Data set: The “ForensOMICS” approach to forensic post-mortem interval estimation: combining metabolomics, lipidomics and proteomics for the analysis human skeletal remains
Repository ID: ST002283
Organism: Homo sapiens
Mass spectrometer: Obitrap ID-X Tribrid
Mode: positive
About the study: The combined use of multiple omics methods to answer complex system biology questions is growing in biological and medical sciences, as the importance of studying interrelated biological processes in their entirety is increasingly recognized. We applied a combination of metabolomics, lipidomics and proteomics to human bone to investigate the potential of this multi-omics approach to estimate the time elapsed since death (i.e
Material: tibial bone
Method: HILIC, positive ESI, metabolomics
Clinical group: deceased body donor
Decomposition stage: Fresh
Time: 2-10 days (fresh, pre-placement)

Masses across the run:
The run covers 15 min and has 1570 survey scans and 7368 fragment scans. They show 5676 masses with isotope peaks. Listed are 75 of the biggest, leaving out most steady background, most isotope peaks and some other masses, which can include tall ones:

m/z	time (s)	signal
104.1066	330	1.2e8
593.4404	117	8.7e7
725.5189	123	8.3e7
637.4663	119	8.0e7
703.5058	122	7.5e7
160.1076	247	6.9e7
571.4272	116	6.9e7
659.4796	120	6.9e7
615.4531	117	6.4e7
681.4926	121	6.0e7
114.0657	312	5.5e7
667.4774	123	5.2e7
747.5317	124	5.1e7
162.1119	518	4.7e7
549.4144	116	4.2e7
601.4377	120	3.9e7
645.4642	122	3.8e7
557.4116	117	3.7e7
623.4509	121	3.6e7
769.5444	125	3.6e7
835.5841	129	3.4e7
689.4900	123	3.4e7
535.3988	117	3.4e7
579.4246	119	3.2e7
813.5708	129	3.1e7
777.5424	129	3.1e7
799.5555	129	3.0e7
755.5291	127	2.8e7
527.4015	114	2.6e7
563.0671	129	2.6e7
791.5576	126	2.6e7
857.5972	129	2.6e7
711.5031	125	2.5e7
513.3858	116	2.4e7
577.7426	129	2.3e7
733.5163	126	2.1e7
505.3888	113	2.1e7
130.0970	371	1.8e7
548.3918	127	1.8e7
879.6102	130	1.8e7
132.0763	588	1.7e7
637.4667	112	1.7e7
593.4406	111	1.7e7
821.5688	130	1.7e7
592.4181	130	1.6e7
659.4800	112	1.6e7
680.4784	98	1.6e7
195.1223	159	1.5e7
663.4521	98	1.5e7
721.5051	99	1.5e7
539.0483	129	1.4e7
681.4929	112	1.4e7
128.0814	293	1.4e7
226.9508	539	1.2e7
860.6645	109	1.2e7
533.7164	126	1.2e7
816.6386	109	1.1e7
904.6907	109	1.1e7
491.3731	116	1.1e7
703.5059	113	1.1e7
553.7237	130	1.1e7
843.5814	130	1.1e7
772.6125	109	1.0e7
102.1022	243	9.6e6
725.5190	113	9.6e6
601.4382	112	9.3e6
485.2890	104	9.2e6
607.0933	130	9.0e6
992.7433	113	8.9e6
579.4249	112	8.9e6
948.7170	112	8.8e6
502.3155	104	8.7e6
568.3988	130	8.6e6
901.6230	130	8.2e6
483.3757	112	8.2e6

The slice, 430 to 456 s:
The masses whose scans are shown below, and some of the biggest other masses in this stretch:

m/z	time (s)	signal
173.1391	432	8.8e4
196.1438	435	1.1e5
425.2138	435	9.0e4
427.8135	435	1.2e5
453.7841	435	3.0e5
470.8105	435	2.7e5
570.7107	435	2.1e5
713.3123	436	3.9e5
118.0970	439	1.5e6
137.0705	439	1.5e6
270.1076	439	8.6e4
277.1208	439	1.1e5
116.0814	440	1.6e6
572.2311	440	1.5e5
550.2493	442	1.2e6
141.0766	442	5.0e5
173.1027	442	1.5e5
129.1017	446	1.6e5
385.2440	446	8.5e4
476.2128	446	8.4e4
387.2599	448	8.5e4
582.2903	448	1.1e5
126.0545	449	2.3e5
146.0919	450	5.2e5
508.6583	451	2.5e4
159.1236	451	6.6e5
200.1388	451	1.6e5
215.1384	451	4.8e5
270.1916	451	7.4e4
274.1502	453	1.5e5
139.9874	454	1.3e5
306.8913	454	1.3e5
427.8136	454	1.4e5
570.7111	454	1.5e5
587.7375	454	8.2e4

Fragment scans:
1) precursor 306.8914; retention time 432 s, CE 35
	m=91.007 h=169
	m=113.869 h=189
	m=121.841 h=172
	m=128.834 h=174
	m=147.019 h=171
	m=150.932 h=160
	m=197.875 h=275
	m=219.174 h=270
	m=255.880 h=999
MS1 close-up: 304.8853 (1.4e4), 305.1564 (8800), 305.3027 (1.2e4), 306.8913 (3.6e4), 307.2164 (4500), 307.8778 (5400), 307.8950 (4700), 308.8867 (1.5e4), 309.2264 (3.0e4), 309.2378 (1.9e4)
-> Reads as inorganic or metal-containing ion.

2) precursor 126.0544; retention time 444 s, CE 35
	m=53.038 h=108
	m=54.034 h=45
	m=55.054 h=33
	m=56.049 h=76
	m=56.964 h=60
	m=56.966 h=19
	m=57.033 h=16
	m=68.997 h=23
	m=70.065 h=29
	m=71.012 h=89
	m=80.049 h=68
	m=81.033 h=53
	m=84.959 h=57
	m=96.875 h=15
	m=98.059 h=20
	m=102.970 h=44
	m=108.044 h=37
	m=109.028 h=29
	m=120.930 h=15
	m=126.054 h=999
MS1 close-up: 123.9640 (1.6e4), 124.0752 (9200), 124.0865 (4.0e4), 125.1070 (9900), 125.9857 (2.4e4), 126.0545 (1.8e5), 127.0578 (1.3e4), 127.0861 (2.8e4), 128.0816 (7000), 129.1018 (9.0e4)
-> Ion formula C6H8NO2+; adduct and structure open.
Peak assignments: 126.054: C6H8NO2+ (precursor) | 109.028: C6H5O2+ loss of NH3 | 108.044: C6H6NO+ loss of H2O | 98.059: C5H8NO+ loss of CO | 81.033: C5H5O+ loss of CH3NO | 80.049: C5H6N+ loss of CH2O2 | 71.012: C3H3O2+ loss of C3H5N | 70.065: C4H8N+ loss of C2O2 | 68.997: C3HO2+ loss of C3H7N | 57.033: C3H5O+ loss of C3H3NO | 56.049: C3H6N+ loss of C3H2O2 | 55.054: C4H7+ loss of C2HNO2 | 54.034: C3H4N+ loss of C3H4O2 | 53.038: C4H5+ loss of C2H3NO2

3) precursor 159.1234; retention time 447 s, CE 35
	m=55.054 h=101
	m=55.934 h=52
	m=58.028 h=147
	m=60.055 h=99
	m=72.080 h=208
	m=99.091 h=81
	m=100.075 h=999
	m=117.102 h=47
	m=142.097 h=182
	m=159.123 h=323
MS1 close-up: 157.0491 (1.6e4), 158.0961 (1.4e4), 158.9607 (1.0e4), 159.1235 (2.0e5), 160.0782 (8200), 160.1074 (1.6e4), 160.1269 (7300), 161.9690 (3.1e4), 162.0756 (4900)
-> Ion C6H15N4O+, likely [M+H]+ of C6H14N4O; structure open. Class: Carboxylic acids and derivatives.
Peak assignments: 159.123: C6H15N4O+ (precursor) | 142.097: C6H12N3O+ loss of NH3 | 117.102: C5H13N2O+ loss of CH2N2 | 100.075: C5H10NO+ loss of CH5N3 | 99.091: C5H11N2+ loss of CH4N2O | 72.080: C4H10N+ loss of C2H5N3O | 58.028: C2H4NO+ | 55.054: C4H7+
Chance of each structure for C6H14N4O [M+H]+: 16% N-[4-(diaminomethylideneamino)butyl]formamide, N=C(N)NCCCCNC=O (in silico) | 3% N=COCCCCNC(=N)N (in silico) | 81% other

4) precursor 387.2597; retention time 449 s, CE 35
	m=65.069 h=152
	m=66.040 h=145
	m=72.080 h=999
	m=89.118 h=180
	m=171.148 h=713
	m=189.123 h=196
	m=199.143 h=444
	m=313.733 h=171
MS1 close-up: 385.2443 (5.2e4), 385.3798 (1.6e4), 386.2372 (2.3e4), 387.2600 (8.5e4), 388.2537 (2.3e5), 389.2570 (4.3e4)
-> Ion C18H35N4O5+, likely [M+H]+ of C18H34N4O5; structure open. Class: Polypeptides.
Peak assignments: 199.143: C10H19N2O2+ | 189.123: C8H17N2O3+ | 171.148: C9H19N2O+ | 72.080: C4H10N+
Chance of each structure for C18H34N4O5 [M+H]+: 14% CC(NC(=O)C(NC(=O)C(NC(=O)C(N)C(C)C)C(C)C)C(C)C)C(=O)O (in silico) | 86% other

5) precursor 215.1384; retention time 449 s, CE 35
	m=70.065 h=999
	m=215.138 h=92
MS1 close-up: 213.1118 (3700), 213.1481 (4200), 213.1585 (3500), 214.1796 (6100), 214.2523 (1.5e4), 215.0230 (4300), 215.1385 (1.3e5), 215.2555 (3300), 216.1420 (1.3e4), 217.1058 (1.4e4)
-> Ion formula probably C10H19N2O3+. Class: Carboxylic acids and derivatives.
Peak assignments: 215.138: C10H19N2O3+ (precursor) | 70.065: C4H8N+

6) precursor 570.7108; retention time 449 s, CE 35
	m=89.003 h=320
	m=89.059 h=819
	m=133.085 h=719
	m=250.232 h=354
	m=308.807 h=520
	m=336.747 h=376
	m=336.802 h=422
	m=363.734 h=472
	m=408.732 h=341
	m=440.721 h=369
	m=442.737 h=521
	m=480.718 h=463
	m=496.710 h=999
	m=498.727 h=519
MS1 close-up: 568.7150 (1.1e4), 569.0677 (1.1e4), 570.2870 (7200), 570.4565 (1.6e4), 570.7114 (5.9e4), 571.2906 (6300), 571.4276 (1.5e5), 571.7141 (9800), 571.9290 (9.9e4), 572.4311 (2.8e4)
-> Reads as inorganic or metal-containing ion. This scan alone may not settle the call.

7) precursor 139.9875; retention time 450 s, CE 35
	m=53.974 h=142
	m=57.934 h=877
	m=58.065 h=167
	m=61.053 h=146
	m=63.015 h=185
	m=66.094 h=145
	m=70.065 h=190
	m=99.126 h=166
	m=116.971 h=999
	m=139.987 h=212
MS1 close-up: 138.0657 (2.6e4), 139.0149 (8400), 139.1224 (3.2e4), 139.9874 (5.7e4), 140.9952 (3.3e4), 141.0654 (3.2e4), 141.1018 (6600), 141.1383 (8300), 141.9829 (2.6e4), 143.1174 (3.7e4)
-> Unknown.

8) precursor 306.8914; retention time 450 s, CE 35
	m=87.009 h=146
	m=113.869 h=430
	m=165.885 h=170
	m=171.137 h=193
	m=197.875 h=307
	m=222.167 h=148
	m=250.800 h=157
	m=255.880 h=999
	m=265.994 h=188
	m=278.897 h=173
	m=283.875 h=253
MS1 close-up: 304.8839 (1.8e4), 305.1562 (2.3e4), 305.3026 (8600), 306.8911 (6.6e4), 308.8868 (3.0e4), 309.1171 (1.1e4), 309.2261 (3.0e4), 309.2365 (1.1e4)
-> Reads as inorganic or metal-containing ion.

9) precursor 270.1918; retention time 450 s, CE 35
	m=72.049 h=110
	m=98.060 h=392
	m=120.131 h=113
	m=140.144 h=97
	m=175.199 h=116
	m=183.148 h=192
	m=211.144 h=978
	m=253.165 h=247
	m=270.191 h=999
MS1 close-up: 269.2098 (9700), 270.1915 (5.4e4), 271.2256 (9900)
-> Ion C12H24N5O2+, likely [M+H]+ of C12H23N5O2; structure open. Class: Carboxylic acids and derivatives.
Peak assignments: 270.191: C12H24N5O2+ (precursor) | 253.165: C12H21N4O2+ loss of NH3 | 211.144: C11H19N2O2+ loss of CH5N3 | 183.148: C10H19N2O+ loss of C2H5N3O | 98.060: C5H8NO+
Chance of each structure for C12H23N5O2 [M+H]+: 39% cyclo(L-Leu-Arg), CC(C)CC1NC(=O)C(CCCNC(=N)N)NC1=O | 4% CCC(C)C1NC(=O)C(CCCNC(=N)N)NC1=O (in silico) | 57% other

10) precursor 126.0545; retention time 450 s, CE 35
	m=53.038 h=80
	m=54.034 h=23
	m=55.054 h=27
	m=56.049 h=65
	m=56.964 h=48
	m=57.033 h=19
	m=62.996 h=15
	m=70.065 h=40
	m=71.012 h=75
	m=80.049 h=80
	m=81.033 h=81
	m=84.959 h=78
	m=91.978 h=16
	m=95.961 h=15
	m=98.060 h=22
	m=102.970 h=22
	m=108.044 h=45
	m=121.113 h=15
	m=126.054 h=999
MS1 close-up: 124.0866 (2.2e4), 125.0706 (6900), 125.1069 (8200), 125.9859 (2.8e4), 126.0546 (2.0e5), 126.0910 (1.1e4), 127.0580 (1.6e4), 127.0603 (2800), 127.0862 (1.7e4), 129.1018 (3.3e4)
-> Ion formula C6H8NO2+; adduct and structure open.
Peak assignments: 126.054: C6H8NO2+ (precursor) | 108.044: C6H6NO+ loss of H2O | 98.060: C5H8NO+ loss of CO | 81.033: C5H5O+ loss of CH3NO | 80.049: C5H6N+ loss of CH2O2 | 71.012: C3H3O2+ loss of C3H5N | 70.065: C4H8N+ loss of C2O2 | 57.033: C3H5O+ loss of C3H3NO | 56.049: C3H6N+ loss of C3H2O2 | 55.054: C4H7+ loss of C2HNO2 | 54.034: C3H4N+ loss of C3H4O2 | 53.038: C4H5+ loss of C2H3NO2

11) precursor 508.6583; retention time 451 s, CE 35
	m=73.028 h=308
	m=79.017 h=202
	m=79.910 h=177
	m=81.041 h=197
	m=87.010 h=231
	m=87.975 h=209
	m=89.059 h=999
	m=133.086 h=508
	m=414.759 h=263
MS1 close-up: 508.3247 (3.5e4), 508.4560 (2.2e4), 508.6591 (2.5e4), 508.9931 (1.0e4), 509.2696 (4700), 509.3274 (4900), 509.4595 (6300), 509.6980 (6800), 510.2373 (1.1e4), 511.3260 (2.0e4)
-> No confident match or formula. The spectrum may be mixed.

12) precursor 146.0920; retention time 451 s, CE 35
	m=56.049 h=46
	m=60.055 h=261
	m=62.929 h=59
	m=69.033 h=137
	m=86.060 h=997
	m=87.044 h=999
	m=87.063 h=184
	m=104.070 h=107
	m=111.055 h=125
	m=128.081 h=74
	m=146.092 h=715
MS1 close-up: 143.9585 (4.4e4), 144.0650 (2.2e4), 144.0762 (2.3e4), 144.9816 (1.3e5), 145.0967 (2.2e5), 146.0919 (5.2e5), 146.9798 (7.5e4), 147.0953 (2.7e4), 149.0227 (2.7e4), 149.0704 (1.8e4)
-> Ion C5H12N3O2+, likely [M+H]+ of C5H11N3O2; structure open.
Peak assignments: 146.092: C5H12N3O2+ (precursor) | 128.081: C5H10N3O+ loss of H2O | 111.055: C5H7N2O+ loss of H2O + NH3 | 104.070: C4H10NO2+ loss of CH2N2 | 87.044: C4H7O2+ loss of CH5N3 | 86.060: C4H8NO+ loss of CH4N2O | 69.033: C4H5O+ loss of CH7N3O | 56.049: C3H6N+ loss of C2H6N2O2
Chance of each structure for C5H11N3O2 [M+H]+: 40% 4-guanidinobutanoic acid, NC(N)=NCCCC(=O)O | 9% 4-(hydrazinylmethylideneamino)butanoic acid, NN=CNCCCC(=O)O | 51% other

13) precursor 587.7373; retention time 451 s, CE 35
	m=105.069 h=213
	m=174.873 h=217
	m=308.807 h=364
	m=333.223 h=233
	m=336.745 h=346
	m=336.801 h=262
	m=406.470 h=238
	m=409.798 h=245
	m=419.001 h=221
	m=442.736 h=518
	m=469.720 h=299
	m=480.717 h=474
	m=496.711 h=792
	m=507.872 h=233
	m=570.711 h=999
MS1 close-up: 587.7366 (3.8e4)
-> Reads as inorganic or metal-containing ion.

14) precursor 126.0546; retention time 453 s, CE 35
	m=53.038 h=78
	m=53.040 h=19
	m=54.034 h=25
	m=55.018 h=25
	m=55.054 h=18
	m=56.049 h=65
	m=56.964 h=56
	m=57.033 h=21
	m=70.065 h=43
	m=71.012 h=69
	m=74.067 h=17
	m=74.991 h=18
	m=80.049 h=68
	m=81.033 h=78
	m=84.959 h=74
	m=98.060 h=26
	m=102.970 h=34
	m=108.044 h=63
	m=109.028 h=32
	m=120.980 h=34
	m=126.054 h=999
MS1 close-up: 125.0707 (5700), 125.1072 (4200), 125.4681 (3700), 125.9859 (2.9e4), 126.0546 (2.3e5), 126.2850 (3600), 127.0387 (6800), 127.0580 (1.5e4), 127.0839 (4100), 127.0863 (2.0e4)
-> Ion C6H8NO2+, likely [M+H]+ of C6H7NO2; structure open.
Peak assignments: 126.054: C6H8NO2+ (precursor) | 109.028: C6H5O2+ loss of NH3 | 108.044: C6H6NO+ loss of H2O | 98.060: C5H8NO+ loss of CO | 81.033: C5H5O+ loss of CH3NO | 80.049: C5H6N+ loss of CH2O2 | 71.012: C3H3O2+ loss of C3H5N | 70.065: C4H8N+ loss of C2O2 | 57.033: C3H5O+ loss of C3H3NO | 56.049: C3H6N+ loss of C3H2O2 | 55.054: C4H7+ loss of C2HNO2 | 55.018: C3H3O+ loss of C3H5NO | 54.034: C3H4N+ loss of C3H4O2 | 53.038: C4H5+ loss of C2H3NO2
Chance of each structure for C6H7NO2 [M+H]+: 9% 7-methyl-4H-1,4-oxazepin-5-one, CC1=CC(=O)NC=CO1 | 6% 2-methyl-4H-1,4-oxazepin-5-one, CC1=CNC(=O)C=CO1 | 4% Cc1occc(=O)c1N (in silico) | 3% 2-methyl-1,4-oxazepin-6-ol, CC1=CN=CC(O)=CO1 | 3% Cc1c(N)occc1=O (in silico) | 75% other

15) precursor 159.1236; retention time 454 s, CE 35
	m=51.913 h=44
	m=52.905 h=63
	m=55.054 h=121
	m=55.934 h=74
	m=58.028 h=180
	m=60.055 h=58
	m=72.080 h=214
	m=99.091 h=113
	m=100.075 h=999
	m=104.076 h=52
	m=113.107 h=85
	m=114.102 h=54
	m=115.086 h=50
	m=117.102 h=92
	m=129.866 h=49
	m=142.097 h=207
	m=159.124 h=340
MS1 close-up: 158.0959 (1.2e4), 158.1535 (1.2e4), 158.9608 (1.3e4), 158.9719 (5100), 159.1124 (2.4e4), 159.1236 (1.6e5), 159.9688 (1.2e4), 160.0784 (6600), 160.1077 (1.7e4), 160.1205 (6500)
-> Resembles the [M+H]+ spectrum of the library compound (C=CC(=O)NCCCCN=C(N)N, m/z 185.1397); the precursor differs by -C2H2. Likely C6H14N4O, observed as [M+H]+. Likely change: C2H2 fewer. Treat the relationship as a lead only.
Peak assignments: 159.124: C6H15N4O+ (precursor) | 142.097: C6H12N3O+ loss of NH3 | 117.102: C5H13N2O+ loss of CH2N2 | 115.086: C5H11N2O+ loss of CH4N2 | 114.102: C5H12N3+ loss of CH3NO | 100.075: C5H10NO+ loss of CH5N3 | 99.091: C5H11N2+ loss of CH4N2O | 72.080: C4H10N+ loss of C2H5N3O | 58.028: C2H4NO+

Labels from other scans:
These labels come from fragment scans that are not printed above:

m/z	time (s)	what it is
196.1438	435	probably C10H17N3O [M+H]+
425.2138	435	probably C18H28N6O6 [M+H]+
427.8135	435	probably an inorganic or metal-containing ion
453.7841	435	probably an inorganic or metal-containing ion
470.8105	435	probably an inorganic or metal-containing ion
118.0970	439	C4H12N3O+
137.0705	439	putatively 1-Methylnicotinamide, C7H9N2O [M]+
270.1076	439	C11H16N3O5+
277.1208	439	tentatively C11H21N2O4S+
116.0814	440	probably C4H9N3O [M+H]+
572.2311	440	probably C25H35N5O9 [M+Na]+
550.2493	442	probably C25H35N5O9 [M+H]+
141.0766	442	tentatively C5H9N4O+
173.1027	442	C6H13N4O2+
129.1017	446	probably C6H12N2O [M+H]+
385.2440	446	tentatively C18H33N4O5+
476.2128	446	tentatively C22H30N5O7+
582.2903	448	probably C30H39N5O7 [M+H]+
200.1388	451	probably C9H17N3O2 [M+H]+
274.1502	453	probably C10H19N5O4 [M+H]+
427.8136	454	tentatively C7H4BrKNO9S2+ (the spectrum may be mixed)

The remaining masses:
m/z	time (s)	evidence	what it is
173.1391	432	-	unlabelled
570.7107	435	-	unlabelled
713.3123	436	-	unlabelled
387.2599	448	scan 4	probably C18H34N4O5 [M+H]+
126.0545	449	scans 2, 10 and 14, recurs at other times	probably C6H7NO2 [M+H]+ (perhaps background, or a peak's tail)
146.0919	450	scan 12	probably C5H11N3O2 [M+H]+
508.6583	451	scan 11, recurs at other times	unlabelled (perhaps background, or a peak's tail)
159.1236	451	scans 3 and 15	probably C6H14N4O [M+H]+
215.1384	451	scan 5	tentatively C10H19N2O3+
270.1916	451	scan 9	probably C12H23N5O2 [M+H]+
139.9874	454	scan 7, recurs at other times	unlabelled (perhaps background, or a peak's tail)
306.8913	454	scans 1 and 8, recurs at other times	probably an inorganic or metal-containing ion (perhaps background, or a peak's tail)
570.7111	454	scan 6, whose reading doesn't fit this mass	unlabelled
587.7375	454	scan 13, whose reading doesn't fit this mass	unlabelled